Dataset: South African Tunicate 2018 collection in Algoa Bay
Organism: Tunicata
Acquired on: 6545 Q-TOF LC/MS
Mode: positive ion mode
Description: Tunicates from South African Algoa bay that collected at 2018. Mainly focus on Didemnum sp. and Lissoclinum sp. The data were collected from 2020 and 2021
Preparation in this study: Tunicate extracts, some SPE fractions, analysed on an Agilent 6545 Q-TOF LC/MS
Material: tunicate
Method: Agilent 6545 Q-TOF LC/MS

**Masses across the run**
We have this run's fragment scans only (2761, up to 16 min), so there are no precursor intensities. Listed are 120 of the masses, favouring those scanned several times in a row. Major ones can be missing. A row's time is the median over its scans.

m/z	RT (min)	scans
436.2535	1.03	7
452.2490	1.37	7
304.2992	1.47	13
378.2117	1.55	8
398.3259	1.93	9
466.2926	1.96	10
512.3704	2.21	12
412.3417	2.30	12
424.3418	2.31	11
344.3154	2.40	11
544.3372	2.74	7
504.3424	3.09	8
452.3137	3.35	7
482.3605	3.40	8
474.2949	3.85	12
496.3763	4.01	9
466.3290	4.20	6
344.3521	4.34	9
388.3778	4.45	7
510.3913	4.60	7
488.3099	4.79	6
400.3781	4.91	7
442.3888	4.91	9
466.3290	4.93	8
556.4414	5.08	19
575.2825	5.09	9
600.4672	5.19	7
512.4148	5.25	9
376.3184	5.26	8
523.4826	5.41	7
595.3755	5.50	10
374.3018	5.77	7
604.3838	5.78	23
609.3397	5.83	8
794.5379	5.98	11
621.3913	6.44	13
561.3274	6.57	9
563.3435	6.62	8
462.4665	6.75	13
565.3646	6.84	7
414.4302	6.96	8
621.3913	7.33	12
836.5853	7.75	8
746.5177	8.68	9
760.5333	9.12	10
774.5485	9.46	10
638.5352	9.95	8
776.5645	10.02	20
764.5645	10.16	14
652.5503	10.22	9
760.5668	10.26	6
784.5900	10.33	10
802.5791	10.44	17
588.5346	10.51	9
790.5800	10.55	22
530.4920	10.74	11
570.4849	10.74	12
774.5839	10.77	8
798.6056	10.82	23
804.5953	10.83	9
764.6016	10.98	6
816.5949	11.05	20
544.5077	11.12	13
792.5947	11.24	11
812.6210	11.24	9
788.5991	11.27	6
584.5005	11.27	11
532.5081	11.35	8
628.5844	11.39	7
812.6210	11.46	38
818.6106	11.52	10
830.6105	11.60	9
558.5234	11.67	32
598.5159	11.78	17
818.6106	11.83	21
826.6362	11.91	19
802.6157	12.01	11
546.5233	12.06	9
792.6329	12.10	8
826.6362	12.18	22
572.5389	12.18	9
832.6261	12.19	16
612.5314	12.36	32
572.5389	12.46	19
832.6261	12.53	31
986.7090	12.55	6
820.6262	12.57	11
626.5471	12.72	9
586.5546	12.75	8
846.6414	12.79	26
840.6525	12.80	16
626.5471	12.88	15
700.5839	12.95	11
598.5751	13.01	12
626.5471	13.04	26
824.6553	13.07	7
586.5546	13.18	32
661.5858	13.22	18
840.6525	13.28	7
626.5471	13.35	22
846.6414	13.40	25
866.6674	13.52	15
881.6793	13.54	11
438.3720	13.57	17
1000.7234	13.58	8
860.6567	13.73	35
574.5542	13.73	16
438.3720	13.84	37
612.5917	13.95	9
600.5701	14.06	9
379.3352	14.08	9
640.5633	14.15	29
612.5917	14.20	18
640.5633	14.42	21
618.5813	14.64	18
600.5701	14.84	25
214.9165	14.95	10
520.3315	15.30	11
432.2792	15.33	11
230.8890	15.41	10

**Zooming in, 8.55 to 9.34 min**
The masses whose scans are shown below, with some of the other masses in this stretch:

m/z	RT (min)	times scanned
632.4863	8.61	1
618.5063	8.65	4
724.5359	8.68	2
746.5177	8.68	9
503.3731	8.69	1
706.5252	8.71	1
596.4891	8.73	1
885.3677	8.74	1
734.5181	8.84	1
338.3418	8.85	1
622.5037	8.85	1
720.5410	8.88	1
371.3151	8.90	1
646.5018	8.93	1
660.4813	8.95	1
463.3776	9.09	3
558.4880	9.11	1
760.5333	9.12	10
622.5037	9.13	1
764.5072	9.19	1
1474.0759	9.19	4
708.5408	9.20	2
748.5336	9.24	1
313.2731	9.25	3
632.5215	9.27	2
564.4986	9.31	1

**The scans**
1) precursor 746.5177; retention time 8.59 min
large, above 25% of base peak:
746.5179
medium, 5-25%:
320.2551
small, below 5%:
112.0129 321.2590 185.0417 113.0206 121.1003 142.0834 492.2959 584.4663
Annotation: Tentatively the lipid HexCer 35:4;O3 (C41H73NO9, [M+Na]+).
Peak formulas, by exact mass:
  113.0206 C3H6NaO3+
  121.1003 C9H13+
  142.0834 C5H13NNaO2+
  185.0417 C6H10NaO5+
  320.2551 C18H35NNaO2+
  492.2959 C27H42NO7+
  584.4663 C37H62NO4+
  746.5179 C41H73NNaO9+ (precursor)

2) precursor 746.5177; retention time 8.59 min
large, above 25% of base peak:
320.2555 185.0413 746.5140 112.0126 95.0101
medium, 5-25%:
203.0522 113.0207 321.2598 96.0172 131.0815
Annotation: Formula: undetermined. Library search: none.

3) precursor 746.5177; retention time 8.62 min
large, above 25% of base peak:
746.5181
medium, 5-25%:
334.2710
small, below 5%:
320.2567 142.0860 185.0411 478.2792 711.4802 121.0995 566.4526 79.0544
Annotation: Tentatively the lipid HexCer 35:4;O3 (C41H73NO9, [M+Na]+). Another ion of the same compound would help confirm this.
Peak formulas, by exact mass:
  79.0544 C6H7+
  142.0860 C7H12NO2+
  185.0411 C6H10NaO5+
  320.2567 C20H34NO2+
  478.2792 C26H40NO7+
  566.4526 C35H61NNaO3+
  746.5181 C41H73NNaO9+ (precursor)

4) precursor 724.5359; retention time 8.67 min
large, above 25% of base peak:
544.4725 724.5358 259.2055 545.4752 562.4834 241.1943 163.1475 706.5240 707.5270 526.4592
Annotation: Comes out with scan 1, and together they fit one molecule, C41H73NO9, as [M+Na]+ there and [M+H]+ here. Probably HexCer 35:4;O3, C41H73NO9, as [M+H]+.
Peak formulas, by exact mass:
  163.1475 C12H19+
  241.1943 C18H25+
  259.2055 C18H27O+
  526.4592 C35H60NO2+
  544.4725 C35H62NO3+
  545.4752 C32H65O6+
  562.4834 C35H64NO4+
  706.5240 C41H72NO8+
  707.5270 C41H73NO8+•
  724.5358 C41H74NO9+ (precursor)

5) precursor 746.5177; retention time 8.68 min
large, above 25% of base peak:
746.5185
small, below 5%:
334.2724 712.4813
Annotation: Elutes with scan 4, and the two masses fit one molecule, C41H73NO9, as [M+H]+ there and [M+Na]+ here. Probably HexCer 35:4;O3, C41H73NO9, as [M+Na]+. Another ion of the same compound would help confirm this.
Peak formulas, by exact mass:
  334.2724 C21H36NO2+
  746.5185 C41H73NNaO9+ (precursor)

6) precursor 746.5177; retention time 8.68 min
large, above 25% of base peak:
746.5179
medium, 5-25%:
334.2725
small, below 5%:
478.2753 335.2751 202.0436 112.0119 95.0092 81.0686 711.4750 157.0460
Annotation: Appears at about the same time as scan 4, and together they fit one molecule, C41H73NO9, as [M+H]+ there and [M+Na]+ here. So this ion is probably C41H73NNaO9+.
Candidates for C41H73NO9 [M+Na]+, with the chance of each:
  CCCCCCCCCCCCCCC(O)C(O)C(COC1OC(CO)C(O)C(O)C1O)NC(=O)CCCCCCCCCCc1ccccc1, p=0.14
  something else, p=0.86
Peak formulas, by exact mass:
  81.0686 C6H9+
  95.0092 C3H4NaO2+
  157.0460 C5H10NaO4+
  334.2725 C21H36NO2+
  746.5179 C41H73NNaO9+ (precursor)

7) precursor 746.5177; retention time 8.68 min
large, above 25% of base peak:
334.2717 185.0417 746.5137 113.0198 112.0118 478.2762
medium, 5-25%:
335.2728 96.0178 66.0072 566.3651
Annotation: Elutes with scan 4, and the two masses fit one molecule, C41H73NO9, as [M+H]+ there and [M+Na]+ here. Probably HexCer 35:4;O3, C41H73NO9, as [M+Na]+. Another ion of the same compound would help confirm this.
Peak formulas, by exact mass:
  113.0198 C3H6NaO3+
  185.0417 C6H10NaO5+
  746.5137 C41H73NNaO9+ (precursor)

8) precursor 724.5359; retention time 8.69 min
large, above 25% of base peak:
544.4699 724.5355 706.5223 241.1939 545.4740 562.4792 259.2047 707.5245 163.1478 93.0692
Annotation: Elutes with scan 1, and the two masses fit one molecule, C41H73NO9, as [M+Na]+ there and [M+H]+ here. Probably HexCer 35:4;O3, C41H73NO9, as [M+H]+.
Peak formulas, by exact mass:
  93.0692 C7H9+
  163.1478 C12H19+
  241.1939 C18H25+
  259.2047 C18H27O+
  544.4699 C35H62NO3+
  562.4792 C35H64NO4+
  706.5223 C41H72NO8+
  724.5355 C41H74NO9+ (precursor)

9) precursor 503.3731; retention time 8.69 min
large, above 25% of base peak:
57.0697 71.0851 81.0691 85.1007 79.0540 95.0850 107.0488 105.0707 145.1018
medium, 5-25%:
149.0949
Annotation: Tentative composition C31H51O5+.
Peak formulas, by exact mass:
  57.0697 C4H9+
  71.0851 C5H11+
  79.0540 C6H7+
  81.0691 C6H9+
  85.1007 C6H13+
  95.0850 C7H11+
  107.0488 C7H7O+
  149.0949 C10H13O+

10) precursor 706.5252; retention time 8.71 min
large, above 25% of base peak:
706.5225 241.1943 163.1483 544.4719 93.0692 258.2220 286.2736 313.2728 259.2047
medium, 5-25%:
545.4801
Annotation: Comes out with scan 4, and together they fit one molecule, C41H73NO9, as [M+H]+ there and [M+H-H2O]+ here. Tentatively the lipid HexCer 35:4;O3 (C41H73NO9, [M+H-H2O]+).
Peak formulas, by exact mass:
  93.0692 C7H9+
  163.1483 C12H19+
  241.1943 C18H25+
  258.2220 C18H28N+
  259.2047 C18H27O+
  286.2736 C17H36NO2+
  313.2728 C19H37O3+
  544.4719 C35H62NO3+
  545.4801 C35H63NO3+•
  706.5225 C41H72NO8+ (precursor)

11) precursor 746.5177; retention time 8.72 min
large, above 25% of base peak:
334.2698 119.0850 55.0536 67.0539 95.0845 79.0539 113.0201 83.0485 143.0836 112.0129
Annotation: Comes out with scan 4, and the two masses fit one molecule, C41H73NO9, as [M+H]+ there and [M+Na]+ here. Tentatively the lipid HexCer 35:4;O3 (C41H73NO9, [M+Na]+). Another ion of the same compound would help confirm this.
Peak formulas, by exact mass:
  55.0536 C4H7+
  67.0539 C5H7+
  79.0539 C6H7+
  83.0485 C5H7O+
  95.0845 C7H11+
  113.0201 C3H6NaO3+
  119.0850 C9H11+
  334.2698 C19H37NNaO2+

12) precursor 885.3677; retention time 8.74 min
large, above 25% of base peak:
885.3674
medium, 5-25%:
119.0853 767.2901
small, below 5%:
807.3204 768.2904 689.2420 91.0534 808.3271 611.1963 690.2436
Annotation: Tentatively CC(C)(c1ccccc1)c1ccc(OP2(=O)OCC3(CO2)COP(=O)(Oc2ccc(C(C)(C)c4ccccc4)cc2C(C)(C)c2ccccc2)OC3)c(C(C)(C)c2ccccc2)c1 (C53H58O8P2, [M+H]+).
Candidates for C53H58O8P2 [M+H]+, with the chance of each:
  CC(C)(c1ccccc1)c1ccc(OP2(=O)OCC3(CO2)COP(=O)(Oc2ccc(C(C)(C)c4ccccc4)cc2C(C)(C)c2ccccc2)OC3)c(C(C)(C)c2ccccc2)c1, p=0.53
  something else, p=0.47
Peak formulas, by exact mass:
  91.0534 C7H7+
  119.0853 C9H11+
  807.3204 C47H53O8P2+
  808.3271 C47H54O8P2+•
  885.3674 C53H59O8P2+ (precursor)

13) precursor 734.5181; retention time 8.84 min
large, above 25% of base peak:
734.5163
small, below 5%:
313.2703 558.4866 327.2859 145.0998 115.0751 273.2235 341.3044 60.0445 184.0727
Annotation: Losses from the precursor: C6H8O6 to 558.4866. By mass alone: 145.0998 C11H13+, 115.0751 C6H11O2+, 60.0445 C2H6NO+. Formula: undetermined. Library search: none.

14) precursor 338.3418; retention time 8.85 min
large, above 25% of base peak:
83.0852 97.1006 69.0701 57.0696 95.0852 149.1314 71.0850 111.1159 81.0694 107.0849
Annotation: Ion C22H44NO+, likely [M+H]+ of C22H43NO; structure open. Likely class: Fatty Acyls.
Peak formulas, by exact mass:
  57.0696 C4H9+
  69.0701 C5H9+
  71.0850 C5H11+
  81.0694 C6H9+
  83.0852 C6H11+
  95.0852 C7H11+
  97.1006 C7H13+
  107.0849 C8H11+
  111.1159 C8H15+
  149.1314 C11H17+

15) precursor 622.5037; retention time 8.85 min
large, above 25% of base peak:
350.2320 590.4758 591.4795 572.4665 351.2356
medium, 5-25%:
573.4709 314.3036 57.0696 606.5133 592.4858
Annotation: Tentative composition C37H68NO6+.
Peak formulas, by exact mass:
  57.0696 C4H9+
  314.3036 C19H40NO2+
  350.2320 C20H32NO4+
  572.4665 C36H62NO4+
  590.4758 C36H64NO5+

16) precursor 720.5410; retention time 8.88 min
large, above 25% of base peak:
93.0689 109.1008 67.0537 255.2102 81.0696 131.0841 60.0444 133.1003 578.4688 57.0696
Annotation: Tentative formulas, best first: C42H74NO8+ 0.86. The first would be C42H73NO8 as [M+H]+. Assuming C42H74NO8+: assigned ions: 255.2102 C19H27+, 133.1003 C10H13+, 131.0841 C10H11+, 109.1008 C8H13+, 93.0689 C7H9+, 81.0696 C6H9+, 67.0537 C5H7+, 60.0444 C2H6NO+, 57.0696 C4H9+. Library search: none.

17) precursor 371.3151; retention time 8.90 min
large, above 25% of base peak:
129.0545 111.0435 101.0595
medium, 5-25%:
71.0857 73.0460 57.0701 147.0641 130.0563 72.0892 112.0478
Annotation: [M+H]+, C22H42O4, CCCCC(CC)COC(=O)CCCCC(=O)OCC(CC)CCCC, Di(2-ethylhexyl) adipate [level 2].
Peak formulas, by exact mass:
  57.0701 C4H9+
  71.0857 C5H11+
  101.0595 C5H9O2+
  111.0435 C6H7O2+
  129.0545 C6H9O3+
  147.0641 C6H11O4+

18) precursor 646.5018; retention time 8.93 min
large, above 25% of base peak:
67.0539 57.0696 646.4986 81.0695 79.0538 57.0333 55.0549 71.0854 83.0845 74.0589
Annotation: By mass alone: 83.0845 C6H11+, 81.0695 C6H9+, 79.0538 C6H7+, 74.0589 C3H8NO+, 71.0854 C5H11+, 67.0539 C5H7+, 57.0696 C4H9+, 57.0333 C3H5O+, 55.0549 C4H7+. Tentative formulas, best first: C39H68NO6+ 0.26. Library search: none.

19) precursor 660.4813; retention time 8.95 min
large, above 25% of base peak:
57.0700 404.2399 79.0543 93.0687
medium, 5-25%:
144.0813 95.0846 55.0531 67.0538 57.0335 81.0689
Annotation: By mass alone: 95.0846 C7H11+, 93.0687 C7H9+, 81.0689 C6H9+, 79.0543 C6H7+, 67.0538 C5H7+, 57.0700 C4H9+, 57.0335 C3H5O+, 55.0531 C4H7+. Formula: undetermined. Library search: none.

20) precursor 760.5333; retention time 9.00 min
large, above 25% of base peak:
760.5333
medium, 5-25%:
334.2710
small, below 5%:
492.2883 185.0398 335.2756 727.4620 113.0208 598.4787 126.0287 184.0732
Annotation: Losses from the precursor: C6H10O5 to 598.4787. Formula: undetermined. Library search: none.

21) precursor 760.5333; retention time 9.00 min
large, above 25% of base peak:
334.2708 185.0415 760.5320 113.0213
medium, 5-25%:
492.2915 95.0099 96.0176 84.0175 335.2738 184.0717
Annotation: Formula: undetermined. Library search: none.

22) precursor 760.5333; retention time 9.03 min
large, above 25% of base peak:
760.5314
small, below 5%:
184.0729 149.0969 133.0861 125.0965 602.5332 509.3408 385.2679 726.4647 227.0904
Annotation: By mass alone: 133.0861 C6H13O3+. Formula: undetermined. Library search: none.

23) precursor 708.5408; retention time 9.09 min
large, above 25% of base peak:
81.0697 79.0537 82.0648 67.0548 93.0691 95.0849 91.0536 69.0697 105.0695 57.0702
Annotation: Tentatively the lipid HexCer 35:3;O3 (C41H75NO9, [M+H-H2O]+).
Peak formulas, by exact mass:
  57.0702 C4H9+
  67.0548 C5H7+
  69.0697 C5H9+
  79.0537 C6H7+
  81.0697 C6H9+
  82.0648 C5H8N+
  91.0536 C7H7+
  93.0691 C7H9+
  95.0849 C7H11+
  105.0695 C8H9+

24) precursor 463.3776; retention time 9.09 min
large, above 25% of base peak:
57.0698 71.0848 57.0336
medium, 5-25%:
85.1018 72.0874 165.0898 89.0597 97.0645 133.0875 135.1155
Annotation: Tentative composition C29H51O4+.
Peak formulas, by exact mass:
  57.0336 C3H5O+
  57.0698 C4H9+
  71.0848 C5H11+
  85.1018 C6H13+
  97.0645 C6H9O+
  135.1155 C10H15+
  165.0898 C10H13O2+

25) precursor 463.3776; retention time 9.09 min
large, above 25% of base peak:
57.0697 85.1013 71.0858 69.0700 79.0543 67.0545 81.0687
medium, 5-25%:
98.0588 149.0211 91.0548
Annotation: Tentative composition C29H51O4+.
Peak formulas, by exact mass:
  57.0697 C4H9+
  67.0545 C5H7+
  69.0700 C5H9+
  71.0858 C5H11+
  79.0543 C6H7+
  81.0687 C6H9+
  85.1013 C6H13+
  91.0548 C7H7+

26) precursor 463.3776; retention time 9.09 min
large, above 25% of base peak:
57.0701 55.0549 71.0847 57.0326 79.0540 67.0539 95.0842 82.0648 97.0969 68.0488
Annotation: Tentative composition C29H51O4+. A better scan would help confirm this.
Peak formulas, by exact mass:
  55.0549 C4H7+
  57.0326 C3H5O+
  57.0701 C4H9+
  67.0539 C5H7+
  71.0847 C5H11+
  79.0540 C6H7+
  95.0842 C7H11+

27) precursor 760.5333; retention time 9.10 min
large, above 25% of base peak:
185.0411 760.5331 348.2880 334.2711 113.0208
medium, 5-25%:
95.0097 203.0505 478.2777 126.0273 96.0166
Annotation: Tentative composition C42H75NNaO9+.
Peak formulas, by exact mass:
  95.0097 C3H4NaO2+
  113.0208 C3H6NaO3+
  185.0411 C6H10NaO5+
  348.2880 C22H38NO2+
  760.5331 C42H75NNaO9+ (precursor)

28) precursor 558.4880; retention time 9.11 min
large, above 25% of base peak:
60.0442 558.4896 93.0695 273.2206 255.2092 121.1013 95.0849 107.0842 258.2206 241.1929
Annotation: Tentative composition C36H64NO3+.
Peak formulas, by exact mass:
  60.0442 C2H6NO+
  93.0695 C7H9+
  95.0849 C7H11+
  107.0842 C8H11+
  121.1013 C9H13+
  241.1929 C18H25+
  255.2092 C19H27+
  258.2206 C18H28N+
  273.2206 C19H29O+
  558.4896 C36H64NO3+ (precursor)

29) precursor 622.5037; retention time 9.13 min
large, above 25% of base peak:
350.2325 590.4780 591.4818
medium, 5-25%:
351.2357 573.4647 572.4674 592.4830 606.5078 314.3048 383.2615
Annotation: Tentative composition C37H68NO6+.
Peak formulas, by exact mass:
  314.3048 C19H40NO2+
  350.2325 C20H32NO4+
  572.4674 C36H62NO4+
  590.4780 C36H64NO5+
  591.4818 C36H65NO5+•

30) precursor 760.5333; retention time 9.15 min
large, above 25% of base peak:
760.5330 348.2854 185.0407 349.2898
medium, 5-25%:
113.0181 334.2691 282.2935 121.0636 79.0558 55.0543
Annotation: By mass alone: 55.0543 C4H7+. Formula: undetermined. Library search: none.

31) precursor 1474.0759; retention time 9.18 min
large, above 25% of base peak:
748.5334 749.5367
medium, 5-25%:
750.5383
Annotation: Comes out with scan 23, and the two masses fit one molecule, C41H75NO9, as [M+H-H2O]+ there and [2M+Na]+ here. That would make the ion C82H150N2NaO18+.

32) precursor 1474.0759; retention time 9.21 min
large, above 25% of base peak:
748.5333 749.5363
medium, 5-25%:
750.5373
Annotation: Comes out with scan 23, and the two masses fit one molecule, C41H75NO9, as [M+H-H2O]+ there and [2M+Na]+ here. The ion is then C82H150N2NaO18+.

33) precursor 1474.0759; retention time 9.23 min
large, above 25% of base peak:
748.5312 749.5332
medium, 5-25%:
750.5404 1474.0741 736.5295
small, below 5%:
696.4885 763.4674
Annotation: Appears at about the same time as scan 23, and the two masses fit one molecule, C41H75NO9, as [M+H-H2O]+ there and [2M+Na]+ here. So this ion is probably C82H150N2NaO18+.

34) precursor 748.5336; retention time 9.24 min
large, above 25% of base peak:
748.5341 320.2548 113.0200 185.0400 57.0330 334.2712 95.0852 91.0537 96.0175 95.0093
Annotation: Tentatively the lipid HexCer 35:3;O3 (C41H75NO9, [M+Na]+). A better scan would help confirm this.
Peak formulas, by exact mass:
  57.0330 C3H5O+
  91.0537 C7H7+
  95.0093 C3H4NaO2+
  95.0852 C7H11+
  113.0200 C3H6NaO3+
  320.2548 C18H35NNaO2+
  748.5341 C41H75NNaO9+ (precursor)

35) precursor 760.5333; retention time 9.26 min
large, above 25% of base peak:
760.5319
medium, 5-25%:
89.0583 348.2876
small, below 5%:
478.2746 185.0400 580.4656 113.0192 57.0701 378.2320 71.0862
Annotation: Losses from the precursor: C6H12O6 to 580.4656. By mass alone: 57.0701 C4H9+. Formula: undetermined. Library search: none.

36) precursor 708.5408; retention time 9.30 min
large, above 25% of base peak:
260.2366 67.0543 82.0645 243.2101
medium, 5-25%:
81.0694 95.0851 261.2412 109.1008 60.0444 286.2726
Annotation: Composition C41H74NO8+; not identified further. Likely class: Sphingolipids.
Peak formulas, by exact mass:
  60.0444 C2H6NO+
  67.0543 C5H7+
  81.0694 C6H9+
  82.0645 C5H8N+
  95.0851 C7H11+
  109.1008 C8H13+
  243.2101 C18H27+
  260.2366 C18H30N+
  286.2726 C17H36NO2+

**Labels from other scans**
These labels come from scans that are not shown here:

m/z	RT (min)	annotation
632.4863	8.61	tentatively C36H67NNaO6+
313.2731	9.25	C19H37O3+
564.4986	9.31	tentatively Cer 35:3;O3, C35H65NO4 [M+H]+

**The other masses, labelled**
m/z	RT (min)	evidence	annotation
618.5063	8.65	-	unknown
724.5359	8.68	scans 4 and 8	likely HexCer 35:4;O3, C41H73NO9 [M+H]+
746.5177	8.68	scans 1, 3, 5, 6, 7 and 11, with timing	probably [M+Na]+ of the molecule that gives 724.5359 (likely HexCer 35:4;O3)
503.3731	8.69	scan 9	tentatively C31H51O5+
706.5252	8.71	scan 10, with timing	probably [M+H-H2O]+ of the molecule that gives 724.5359 (likely HexCer 35:4;O3)
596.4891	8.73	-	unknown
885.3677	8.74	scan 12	tentatively CC(C)(c1ccccc1)c1ccc(OP2(=O)OCC3(CO2)COP(=O)(Oc2ccc(C(C)(C)c4ccccc4)cc2C(C)(C)c2ccccc2)OC3)c(C(C)(C)c2ccccc2)c1, C53H58O8P2 [M+H]+, usually a lab contaminant
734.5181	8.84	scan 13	unknown
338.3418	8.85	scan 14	probably C22H43NO [M+H]+
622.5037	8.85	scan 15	tentatively C37H68NO6+
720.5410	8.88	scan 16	unknown
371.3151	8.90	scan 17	putatively Di(2-ethylhexyl) adipate, C22H42O4 [M+H]+, usually a lab contaminant
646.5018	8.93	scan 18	unknown
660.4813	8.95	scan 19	unknown
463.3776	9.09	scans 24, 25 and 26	tentatively C29H51O4+
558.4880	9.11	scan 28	tentatively C36H64NO3+
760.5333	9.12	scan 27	tentatively C42H75NNaO9+
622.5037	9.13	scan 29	tentatively C37H68NO6+
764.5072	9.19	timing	probably [M+K]+ of the molecule that gives 748.5336 (tentatively HexCer 35:3;O3)
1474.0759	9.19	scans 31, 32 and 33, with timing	probably [2M+Na]+ of the molecule that gives 748.5336 (tentatively HexCer 35:3;O3)
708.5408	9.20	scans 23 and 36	tentatively HexCer 35:3;O3, C41H75NO9 [M+H-H2O]+
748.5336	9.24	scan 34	tentatively HexCer 35:3;O3, C41H75NO9 [M+Na]+
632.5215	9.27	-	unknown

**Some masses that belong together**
- At 8.68 min, 3 masses probably come from one molecule, likely HexCer 35:4;O3 (C41H73NO9): 724.5359 [M+H]+, 746.5177 [M+Na]+ and 706.5252 [M+H-H2O]+.
- At 9.24 min, 3 masses probably come from one molecule, tentatively HexCer 35:3;O3 (C41H75NO9): 748.5336 [M+Na]+, 764.5072 [M+K]+ and 1474.0759 [2M+Na]+.